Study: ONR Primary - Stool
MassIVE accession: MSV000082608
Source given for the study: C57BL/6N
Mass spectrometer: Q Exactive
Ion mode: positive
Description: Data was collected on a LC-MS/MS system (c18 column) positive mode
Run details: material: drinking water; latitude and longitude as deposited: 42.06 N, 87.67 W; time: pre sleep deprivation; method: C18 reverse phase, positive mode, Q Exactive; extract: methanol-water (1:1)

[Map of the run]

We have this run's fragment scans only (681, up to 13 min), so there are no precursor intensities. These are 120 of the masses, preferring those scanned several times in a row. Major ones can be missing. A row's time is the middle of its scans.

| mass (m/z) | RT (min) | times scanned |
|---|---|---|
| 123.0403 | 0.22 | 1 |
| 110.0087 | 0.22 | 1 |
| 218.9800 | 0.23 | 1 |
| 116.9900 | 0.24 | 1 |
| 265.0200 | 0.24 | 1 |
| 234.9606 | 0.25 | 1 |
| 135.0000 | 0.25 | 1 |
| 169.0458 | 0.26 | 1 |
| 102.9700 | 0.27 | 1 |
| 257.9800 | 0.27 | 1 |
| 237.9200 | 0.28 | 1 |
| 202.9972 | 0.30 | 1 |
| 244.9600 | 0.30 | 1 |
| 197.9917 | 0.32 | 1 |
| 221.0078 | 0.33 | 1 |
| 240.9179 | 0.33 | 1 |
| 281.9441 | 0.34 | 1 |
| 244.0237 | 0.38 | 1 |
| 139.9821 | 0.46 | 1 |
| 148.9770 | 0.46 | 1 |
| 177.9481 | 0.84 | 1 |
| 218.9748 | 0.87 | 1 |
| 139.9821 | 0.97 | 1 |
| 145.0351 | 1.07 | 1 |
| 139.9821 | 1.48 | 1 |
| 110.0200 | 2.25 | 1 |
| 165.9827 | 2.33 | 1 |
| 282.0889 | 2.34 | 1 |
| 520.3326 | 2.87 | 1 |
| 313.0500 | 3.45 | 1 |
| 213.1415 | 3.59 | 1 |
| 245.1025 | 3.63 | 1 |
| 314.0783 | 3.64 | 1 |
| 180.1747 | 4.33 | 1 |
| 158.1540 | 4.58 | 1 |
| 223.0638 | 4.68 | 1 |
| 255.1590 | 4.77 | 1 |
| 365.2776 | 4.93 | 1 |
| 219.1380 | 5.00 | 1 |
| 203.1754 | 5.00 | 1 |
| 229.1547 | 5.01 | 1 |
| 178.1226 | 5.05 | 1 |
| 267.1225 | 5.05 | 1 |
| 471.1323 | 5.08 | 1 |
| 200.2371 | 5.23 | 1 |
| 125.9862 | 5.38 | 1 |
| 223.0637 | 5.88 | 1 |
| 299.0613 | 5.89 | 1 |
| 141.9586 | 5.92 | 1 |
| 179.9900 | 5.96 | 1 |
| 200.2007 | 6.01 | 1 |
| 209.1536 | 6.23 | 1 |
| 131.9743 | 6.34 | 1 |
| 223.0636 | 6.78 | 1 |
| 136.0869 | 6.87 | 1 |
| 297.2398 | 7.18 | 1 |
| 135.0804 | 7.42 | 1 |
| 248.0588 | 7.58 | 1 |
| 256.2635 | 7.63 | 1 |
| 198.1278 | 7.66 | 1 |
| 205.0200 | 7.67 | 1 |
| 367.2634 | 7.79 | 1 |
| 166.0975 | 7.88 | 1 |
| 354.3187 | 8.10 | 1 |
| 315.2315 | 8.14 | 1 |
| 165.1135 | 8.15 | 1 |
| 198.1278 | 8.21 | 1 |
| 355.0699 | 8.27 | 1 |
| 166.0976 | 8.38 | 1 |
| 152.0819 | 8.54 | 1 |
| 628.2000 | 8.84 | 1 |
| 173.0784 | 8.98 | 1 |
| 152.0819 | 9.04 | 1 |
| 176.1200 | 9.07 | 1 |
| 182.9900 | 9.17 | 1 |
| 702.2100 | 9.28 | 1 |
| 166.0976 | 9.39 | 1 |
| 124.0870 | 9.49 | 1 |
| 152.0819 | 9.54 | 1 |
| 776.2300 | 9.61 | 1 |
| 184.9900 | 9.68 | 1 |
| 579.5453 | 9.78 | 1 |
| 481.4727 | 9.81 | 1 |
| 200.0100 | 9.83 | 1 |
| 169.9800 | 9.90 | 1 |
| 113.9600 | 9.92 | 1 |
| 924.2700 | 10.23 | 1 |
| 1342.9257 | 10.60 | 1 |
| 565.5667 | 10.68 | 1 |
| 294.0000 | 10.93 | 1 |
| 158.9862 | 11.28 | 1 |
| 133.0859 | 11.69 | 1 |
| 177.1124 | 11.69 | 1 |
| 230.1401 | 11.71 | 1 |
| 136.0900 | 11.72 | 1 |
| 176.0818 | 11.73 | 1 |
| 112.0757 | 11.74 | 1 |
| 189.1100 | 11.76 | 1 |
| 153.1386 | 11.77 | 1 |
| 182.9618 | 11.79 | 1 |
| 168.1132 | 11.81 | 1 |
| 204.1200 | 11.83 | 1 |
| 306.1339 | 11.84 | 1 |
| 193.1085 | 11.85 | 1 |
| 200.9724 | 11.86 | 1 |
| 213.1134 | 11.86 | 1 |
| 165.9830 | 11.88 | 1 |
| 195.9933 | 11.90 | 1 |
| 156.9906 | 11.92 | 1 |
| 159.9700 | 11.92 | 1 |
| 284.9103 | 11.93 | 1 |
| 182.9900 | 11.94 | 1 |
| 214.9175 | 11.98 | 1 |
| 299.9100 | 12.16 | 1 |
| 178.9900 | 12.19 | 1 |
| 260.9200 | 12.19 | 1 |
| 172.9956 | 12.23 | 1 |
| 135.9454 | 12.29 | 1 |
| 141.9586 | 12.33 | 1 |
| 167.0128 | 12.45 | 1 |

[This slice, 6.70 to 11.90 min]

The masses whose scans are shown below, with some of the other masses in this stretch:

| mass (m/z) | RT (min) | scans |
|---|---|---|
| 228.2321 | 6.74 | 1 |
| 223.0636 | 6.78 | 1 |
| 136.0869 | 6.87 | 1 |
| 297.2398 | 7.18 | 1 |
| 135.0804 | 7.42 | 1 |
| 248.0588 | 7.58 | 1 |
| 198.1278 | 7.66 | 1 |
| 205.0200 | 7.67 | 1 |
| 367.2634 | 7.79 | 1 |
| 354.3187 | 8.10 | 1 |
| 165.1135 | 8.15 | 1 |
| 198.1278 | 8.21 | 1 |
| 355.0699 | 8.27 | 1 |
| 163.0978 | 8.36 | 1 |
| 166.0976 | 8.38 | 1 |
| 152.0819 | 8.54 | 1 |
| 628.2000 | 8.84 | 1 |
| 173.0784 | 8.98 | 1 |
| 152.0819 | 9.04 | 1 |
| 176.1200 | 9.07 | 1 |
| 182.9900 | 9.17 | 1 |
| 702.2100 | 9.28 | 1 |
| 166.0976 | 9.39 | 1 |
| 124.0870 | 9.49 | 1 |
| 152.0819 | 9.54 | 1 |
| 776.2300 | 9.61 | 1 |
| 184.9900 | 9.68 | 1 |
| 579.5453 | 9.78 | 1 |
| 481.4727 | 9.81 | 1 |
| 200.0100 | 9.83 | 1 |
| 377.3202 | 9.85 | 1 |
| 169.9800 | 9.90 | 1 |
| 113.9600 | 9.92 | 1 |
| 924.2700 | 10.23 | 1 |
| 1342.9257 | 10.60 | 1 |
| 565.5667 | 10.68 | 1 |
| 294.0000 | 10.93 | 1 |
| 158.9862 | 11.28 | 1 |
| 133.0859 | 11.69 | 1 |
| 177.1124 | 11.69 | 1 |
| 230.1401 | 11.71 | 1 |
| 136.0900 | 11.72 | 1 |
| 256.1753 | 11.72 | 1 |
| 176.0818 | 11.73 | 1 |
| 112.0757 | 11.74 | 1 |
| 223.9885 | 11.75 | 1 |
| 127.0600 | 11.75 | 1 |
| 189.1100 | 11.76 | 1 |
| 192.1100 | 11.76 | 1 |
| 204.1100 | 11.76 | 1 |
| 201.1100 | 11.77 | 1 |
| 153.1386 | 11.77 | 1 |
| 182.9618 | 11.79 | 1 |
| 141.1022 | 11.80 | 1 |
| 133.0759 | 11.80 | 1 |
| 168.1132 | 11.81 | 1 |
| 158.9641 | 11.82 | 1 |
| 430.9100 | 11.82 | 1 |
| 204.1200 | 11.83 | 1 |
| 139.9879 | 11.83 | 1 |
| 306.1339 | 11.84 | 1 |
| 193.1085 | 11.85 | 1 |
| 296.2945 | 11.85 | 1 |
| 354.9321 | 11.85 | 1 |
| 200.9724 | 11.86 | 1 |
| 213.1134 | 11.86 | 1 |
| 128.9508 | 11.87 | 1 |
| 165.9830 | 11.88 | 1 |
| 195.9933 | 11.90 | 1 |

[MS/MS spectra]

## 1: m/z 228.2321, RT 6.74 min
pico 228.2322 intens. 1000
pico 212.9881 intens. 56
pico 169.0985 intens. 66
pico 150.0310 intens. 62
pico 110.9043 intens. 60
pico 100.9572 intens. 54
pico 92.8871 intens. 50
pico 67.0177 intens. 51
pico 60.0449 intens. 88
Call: Best ion formula, uncertain: C14H30NO+.

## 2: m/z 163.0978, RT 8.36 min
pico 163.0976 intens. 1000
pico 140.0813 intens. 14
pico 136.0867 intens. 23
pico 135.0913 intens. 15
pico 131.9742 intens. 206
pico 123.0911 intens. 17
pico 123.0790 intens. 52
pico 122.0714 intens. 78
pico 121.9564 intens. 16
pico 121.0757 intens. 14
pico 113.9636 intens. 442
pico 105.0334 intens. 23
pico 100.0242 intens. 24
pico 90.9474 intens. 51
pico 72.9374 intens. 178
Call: Best ion formula, uncertain: C8H11N4+. The call may need more than this one scan.

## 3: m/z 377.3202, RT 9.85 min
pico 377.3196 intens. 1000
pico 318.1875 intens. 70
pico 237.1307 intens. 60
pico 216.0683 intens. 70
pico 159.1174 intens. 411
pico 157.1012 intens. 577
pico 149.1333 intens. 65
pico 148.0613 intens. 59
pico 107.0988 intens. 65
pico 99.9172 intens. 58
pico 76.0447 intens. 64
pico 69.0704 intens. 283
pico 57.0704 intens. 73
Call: Best ion formula, uncertain: C28H41+. Estimated probability 0.79.
Peak assignments:
377.3196 C28H41+ precursor
159.1174 C12H15+
157.1012 C12H13+
149.1333 C11H17+
69.0704 C5H9+
57.0704 C4H9+
Ranked candidates for C28H44O2 [M+H-2H2O]+:
CC(C)C(C)C=CC(C)C1CCC2C3=CC=C4CC(O)C(O)CC4(C)C3CCC21C: 0.05
CC1=C(C=CC2=CCCC3(C)C2CCC3C(C)C=CC(C)C(C)C)CC(O)CC1O: 0.05
other: 0.90

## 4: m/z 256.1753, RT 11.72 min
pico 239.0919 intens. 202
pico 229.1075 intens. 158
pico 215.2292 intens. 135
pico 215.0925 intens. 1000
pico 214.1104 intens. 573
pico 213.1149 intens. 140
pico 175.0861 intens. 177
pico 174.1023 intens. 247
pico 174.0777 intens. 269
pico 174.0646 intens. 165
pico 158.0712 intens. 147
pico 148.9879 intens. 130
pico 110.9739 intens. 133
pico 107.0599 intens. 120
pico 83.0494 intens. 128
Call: No formula scored well. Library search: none.

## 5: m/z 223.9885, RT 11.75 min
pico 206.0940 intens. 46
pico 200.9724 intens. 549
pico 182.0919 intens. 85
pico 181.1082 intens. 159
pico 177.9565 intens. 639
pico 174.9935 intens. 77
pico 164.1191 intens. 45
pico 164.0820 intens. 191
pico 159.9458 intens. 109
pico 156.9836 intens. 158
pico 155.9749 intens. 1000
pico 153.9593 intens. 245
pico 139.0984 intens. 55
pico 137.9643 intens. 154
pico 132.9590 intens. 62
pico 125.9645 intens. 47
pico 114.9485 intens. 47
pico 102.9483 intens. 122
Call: Reads as inorganic or metal-containing ion. Estimated probability 0.80.

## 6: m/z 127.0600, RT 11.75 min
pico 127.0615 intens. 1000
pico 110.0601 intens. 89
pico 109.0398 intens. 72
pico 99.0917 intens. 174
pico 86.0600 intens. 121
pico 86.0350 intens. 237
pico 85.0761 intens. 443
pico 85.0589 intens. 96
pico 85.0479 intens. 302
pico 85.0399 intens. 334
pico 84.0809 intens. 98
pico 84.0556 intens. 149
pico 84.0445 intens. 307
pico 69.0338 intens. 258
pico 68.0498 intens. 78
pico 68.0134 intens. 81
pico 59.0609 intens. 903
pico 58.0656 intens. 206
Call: Likely formula C4H6N4O ([M+H]+, ion C4H7N4O+).

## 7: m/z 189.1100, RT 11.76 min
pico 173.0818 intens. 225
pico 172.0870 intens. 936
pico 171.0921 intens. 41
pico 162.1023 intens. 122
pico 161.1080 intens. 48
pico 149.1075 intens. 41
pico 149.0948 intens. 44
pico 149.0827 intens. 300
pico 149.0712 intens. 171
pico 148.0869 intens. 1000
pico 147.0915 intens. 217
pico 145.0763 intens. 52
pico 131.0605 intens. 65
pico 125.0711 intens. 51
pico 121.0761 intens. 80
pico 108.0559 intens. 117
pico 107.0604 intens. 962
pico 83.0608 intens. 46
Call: No formula scored well. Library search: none.

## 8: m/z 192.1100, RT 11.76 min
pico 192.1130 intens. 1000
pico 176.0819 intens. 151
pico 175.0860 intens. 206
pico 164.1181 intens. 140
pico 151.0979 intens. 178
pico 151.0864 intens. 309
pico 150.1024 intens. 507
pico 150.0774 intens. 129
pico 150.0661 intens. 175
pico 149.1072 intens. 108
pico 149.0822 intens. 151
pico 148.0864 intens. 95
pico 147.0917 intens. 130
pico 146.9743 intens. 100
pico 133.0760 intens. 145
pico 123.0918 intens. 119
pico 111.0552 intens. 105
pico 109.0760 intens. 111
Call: No formula scored well. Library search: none.

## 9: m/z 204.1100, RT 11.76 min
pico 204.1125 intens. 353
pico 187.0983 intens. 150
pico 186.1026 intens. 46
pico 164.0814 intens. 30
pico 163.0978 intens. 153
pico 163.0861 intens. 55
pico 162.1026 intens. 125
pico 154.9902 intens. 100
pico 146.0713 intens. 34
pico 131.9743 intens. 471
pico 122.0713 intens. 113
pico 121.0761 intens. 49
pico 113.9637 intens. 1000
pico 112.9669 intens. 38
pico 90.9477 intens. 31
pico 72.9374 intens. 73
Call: No formula scored well. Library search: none.

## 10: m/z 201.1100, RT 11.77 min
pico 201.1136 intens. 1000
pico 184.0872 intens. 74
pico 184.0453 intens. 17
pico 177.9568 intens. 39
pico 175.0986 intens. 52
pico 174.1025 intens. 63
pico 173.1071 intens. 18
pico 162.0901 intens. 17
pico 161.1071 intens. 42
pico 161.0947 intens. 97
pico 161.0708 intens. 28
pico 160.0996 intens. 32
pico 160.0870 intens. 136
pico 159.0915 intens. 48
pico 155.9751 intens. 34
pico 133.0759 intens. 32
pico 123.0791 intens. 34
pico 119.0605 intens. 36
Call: No formula scored well. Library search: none.

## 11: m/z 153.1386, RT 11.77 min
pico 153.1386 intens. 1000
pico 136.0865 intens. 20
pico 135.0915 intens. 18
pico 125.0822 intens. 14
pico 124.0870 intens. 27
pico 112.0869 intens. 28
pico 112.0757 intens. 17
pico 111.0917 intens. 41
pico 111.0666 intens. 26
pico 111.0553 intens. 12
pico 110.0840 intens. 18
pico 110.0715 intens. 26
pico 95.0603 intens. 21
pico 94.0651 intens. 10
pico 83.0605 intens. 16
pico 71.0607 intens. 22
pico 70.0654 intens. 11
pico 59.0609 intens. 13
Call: Composition C9H17N2+; not identified further.

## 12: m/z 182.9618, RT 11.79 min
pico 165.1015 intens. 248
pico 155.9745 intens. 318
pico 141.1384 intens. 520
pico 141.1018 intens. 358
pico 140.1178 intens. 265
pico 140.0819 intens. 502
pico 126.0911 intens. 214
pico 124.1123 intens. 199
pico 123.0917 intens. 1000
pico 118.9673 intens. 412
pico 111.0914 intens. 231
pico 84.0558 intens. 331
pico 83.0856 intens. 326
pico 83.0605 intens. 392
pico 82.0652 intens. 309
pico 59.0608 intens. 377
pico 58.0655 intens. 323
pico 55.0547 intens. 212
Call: Reads as inorganic or metal-containing ion. A better scan would help confirm this. Estimated probability 0.78.

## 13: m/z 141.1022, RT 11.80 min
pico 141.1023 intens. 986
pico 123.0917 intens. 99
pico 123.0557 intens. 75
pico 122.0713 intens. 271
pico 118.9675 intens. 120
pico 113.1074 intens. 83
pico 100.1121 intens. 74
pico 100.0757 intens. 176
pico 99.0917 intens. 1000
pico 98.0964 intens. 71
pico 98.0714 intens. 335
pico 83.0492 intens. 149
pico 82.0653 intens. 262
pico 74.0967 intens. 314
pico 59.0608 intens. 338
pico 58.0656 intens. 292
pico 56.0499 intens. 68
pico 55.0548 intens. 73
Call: Likely formula C7H12N2O ([M+H]+, ion C7H13N2O+). Estimated probability 0.89.
Peak assignments:
141.1023 C7H13N2O+ precursor
123.0917 C7H11N2+
113.1074 C6H13N2+
100.0757 C5H10NO+
99.0917 C5H11N2+
98.0964 C6H12N+
83.0492 C5H7O+
82.0653 C5H8N+
74.0967 C4H12N+
59.0608 C2H7N2+
58.0656 C3H8N+
56.0499 C3H6N+
55.0548 C4H7+

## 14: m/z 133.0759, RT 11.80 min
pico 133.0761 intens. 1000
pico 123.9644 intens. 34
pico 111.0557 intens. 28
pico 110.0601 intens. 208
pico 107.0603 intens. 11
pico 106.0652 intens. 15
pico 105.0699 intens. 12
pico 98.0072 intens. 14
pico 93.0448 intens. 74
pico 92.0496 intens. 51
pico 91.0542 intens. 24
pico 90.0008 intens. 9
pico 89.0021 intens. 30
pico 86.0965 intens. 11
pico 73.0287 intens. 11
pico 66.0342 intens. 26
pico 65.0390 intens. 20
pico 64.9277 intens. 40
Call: Composition C8H9N2+; not identified further. Possibly formed in the source.

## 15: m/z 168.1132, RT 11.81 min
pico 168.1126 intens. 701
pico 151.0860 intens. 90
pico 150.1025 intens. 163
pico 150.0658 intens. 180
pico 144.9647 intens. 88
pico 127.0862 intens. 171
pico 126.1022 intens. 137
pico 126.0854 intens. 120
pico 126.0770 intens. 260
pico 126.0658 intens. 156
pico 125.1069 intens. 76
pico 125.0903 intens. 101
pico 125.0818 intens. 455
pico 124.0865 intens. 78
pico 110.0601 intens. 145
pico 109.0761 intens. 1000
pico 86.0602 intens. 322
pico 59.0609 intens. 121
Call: Likely formula C8H13N3O ([M+H]+, ion C8H14N3O+). Estimated probability 0.85.
Peak assignments:
168.1126 C8H14N3O+ precursor
151.0860 C8H11N2O+
150.1025 C8H12N3+
127.0862 C6H11N2O+
126.1022 C6H12N3+
126.0658 C5H8N3O+
125.1069 C7H13N2+
124.0865 C6H10N3+
110.0601 C6H8NO+
109.0761 C6H9N2+
86.0602 C4H8NO+
59.0609 C2H7N2+

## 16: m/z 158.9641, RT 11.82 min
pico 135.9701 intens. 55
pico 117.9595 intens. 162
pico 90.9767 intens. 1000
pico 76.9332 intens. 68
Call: Reads as salt cluster ion. Estimated probability 0.80.

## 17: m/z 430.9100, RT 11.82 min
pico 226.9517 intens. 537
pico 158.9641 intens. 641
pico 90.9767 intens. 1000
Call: Reads as salt cluster ion. Estimated probability 0.80.

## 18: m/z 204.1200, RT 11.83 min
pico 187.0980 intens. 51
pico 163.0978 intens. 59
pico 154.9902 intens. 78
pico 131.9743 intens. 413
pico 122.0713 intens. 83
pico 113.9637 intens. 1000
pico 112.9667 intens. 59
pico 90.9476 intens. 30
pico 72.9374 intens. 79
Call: No formula scored well. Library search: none.

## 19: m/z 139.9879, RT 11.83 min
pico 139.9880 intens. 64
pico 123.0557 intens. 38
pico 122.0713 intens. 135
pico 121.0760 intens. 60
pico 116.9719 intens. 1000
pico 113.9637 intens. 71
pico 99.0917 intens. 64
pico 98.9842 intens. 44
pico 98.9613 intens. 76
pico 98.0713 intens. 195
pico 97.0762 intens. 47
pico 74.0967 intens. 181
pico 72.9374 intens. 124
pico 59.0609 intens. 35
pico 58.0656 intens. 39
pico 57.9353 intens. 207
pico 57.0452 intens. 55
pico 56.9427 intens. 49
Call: Reads as nickel adduct ion (NiC4H6N2+). Estimated probability 0.60.

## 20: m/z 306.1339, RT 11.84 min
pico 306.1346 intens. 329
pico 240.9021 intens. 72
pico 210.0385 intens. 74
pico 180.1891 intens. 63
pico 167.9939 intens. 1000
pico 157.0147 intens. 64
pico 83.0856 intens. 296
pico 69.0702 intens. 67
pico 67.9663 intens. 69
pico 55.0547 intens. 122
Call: Best ion formula, uncertain: C17H24NS2+. Estimated probability 0.51.
Peak assignments:
306.1346 C17H24NS2+ precursor
167.9939 C7H6NS2+
157.0147 C7H9S2+
83.0856 C6H11+
69.0702 C5H9+
55.0547 C4H7+

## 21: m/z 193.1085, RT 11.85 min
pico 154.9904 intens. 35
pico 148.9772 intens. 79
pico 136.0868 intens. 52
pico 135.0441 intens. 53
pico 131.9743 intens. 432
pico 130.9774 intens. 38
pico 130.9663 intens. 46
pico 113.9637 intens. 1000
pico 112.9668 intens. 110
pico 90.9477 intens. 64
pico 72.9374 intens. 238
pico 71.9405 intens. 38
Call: Best ion formula, uncertain: C9H13N4O+. Another ion of the same compound would help confirm this. Some main peaks are unassigned, so the spectrum may be mixed.

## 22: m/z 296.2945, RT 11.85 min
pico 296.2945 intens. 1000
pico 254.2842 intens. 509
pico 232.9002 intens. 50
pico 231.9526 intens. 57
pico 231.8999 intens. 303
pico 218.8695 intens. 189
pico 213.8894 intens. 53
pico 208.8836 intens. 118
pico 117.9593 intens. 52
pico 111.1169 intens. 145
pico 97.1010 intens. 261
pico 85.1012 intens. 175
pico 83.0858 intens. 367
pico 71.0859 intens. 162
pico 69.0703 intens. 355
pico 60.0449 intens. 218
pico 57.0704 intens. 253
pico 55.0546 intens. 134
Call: Composition C19H38NO+; not identified further. A better scan would help confirm this. Estimated probability 0.95.
Peak assignments:
296.2945 C19H38NO+ precursor
254.2842 C17H36N+
111.1169 C8H15+
97.1010 C7H13+
85.1012 C6H13+
83.0858 C6H11+
71.0859 C5H11+
69.0703 C5H9+
60.0449 C2H6NO+
57.0704 C4H9+
55.0546 C4H7+

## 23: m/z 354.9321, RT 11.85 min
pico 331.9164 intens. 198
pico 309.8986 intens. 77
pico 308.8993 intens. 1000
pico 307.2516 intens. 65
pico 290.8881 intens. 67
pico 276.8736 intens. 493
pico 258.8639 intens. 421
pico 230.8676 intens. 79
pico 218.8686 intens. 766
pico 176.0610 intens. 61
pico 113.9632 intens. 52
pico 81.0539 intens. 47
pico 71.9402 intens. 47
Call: Reads as inorganic or metal-containing ion. Estimated probability 0.80.

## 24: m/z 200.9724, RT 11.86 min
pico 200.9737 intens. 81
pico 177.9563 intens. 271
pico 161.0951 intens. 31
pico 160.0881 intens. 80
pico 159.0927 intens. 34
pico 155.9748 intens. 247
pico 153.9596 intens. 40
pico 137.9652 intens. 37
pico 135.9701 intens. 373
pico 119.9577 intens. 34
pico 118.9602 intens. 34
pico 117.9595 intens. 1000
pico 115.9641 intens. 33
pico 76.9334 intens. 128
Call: Reads as inorganic or metal-containing ion. Estimated probability 0.80.

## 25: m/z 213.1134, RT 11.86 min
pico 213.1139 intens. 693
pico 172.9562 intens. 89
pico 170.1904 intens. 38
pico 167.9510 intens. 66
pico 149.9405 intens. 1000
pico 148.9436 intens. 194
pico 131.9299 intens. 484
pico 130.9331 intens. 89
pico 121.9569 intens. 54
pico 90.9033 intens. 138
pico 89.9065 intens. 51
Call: Reads as inorganic or metal-containing ion. Estimated probability 0.80.

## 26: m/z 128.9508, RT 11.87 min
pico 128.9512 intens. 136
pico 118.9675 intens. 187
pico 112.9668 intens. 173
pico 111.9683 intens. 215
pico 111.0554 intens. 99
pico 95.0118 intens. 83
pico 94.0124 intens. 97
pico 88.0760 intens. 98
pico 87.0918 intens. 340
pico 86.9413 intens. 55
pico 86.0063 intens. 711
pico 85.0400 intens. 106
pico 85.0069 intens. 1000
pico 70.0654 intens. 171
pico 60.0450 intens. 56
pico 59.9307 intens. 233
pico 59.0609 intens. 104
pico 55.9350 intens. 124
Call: Reads as inorganic or metal-containing ion. A better scan would help confirm this. Estimated probability 0.78.

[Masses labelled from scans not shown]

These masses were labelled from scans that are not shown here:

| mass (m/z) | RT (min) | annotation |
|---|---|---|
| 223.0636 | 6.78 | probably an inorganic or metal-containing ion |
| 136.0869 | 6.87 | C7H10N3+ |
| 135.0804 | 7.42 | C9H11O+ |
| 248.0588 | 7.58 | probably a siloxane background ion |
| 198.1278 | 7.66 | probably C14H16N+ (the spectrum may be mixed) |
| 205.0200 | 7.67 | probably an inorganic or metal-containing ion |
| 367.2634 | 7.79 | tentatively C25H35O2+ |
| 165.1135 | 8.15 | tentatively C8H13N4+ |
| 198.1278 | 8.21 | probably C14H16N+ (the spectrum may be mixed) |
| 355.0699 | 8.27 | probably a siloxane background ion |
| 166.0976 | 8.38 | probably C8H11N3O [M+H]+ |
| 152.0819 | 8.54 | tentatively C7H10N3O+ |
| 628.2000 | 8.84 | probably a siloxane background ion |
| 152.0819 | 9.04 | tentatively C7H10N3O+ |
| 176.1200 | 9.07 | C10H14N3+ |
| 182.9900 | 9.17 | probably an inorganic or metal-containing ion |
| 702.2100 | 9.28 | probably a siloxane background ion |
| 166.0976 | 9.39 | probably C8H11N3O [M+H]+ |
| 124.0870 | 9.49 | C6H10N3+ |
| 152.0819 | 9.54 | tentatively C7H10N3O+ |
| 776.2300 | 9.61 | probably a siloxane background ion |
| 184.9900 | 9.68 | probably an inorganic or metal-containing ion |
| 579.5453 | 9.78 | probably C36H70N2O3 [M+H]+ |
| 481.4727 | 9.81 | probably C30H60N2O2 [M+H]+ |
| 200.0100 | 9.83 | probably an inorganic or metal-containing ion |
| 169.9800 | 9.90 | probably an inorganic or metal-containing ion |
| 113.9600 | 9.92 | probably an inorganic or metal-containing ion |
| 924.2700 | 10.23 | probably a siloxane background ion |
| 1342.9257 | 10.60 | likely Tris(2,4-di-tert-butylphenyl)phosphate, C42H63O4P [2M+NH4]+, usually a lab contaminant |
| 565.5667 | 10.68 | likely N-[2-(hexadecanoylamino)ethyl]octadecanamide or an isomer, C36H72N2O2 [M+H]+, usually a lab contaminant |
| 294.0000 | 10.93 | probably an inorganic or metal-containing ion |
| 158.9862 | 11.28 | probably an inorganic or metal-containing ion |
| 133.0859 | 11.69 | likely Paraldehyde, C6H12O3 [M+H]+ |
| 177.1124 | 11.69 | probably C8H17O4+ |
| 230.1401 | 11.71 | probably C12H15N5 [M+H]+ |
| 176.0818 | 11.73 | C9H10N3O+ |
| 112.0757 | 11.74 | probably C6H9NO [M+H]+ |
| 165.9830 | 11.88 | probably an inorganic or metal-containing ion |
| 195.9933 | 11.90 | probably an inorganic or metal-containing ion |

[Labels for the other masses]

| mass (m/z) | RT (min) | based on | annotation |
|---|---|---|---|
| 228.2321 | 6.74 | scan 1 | tentatively C14H30NO+ |
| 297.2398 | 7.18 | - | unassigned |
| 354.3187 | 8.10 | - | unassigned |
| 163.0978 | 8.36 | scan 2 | tentatively C8H11N4+ |
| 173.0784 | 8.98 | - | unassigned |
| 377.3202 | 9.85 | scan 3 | tentatively C28H41+ |
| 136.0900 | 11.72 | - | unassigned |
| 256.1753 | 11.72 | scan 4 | unassigned |
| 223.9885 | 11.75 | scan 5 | probably an inorganic or metal-containing ion |
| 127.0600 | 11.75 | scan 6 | probably C4H6N4O [M+H]+ |
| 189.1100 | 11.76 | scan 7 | unassigned |
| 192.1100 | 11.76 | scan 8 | unassigned |
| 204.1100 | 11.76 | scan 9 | unassigned |
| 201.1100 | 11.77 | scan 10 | unassigned |
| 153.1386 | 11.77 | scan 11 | probably C9H17N2+ |
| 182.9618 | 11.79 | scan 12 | probably an inorganic or metal-containing ion |
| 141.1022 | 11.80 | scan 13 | probably C7H12N2O [M+H]+ |
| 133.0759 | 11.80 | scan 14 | probably C8H9N2+ |
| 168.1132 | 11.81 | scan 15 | probably C8H13N3O [M+H]+ |
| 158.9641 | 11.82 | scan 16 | probably a salt cluster ion |
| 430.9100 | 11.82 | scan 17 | probably a salt cluster ion |
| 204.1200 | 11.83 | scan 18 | unassigned |
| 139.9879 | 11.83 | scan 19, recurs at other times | probably a nickel adduct ion (perhaps background, or a peak's tail) |
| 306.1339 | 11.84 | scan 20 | tentatively C17H24NS2+ |
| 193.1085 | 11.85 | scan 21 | tentatively C9H13N4O+ (the spectrum may be mixed) |
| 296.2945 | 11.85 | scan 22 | probably C19H38NO+ |
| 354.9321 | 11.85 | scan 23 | probably an inorganic or metal-containing ion |
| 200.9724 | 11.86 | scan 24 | probably an inorganic or metal-containing ion |
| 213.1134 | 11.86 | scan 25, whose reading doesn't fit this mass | unassigned |
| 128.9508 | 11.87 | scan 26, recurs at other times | probably an inorganic or metal-containing ion (perhaps background, or a peak's tail) |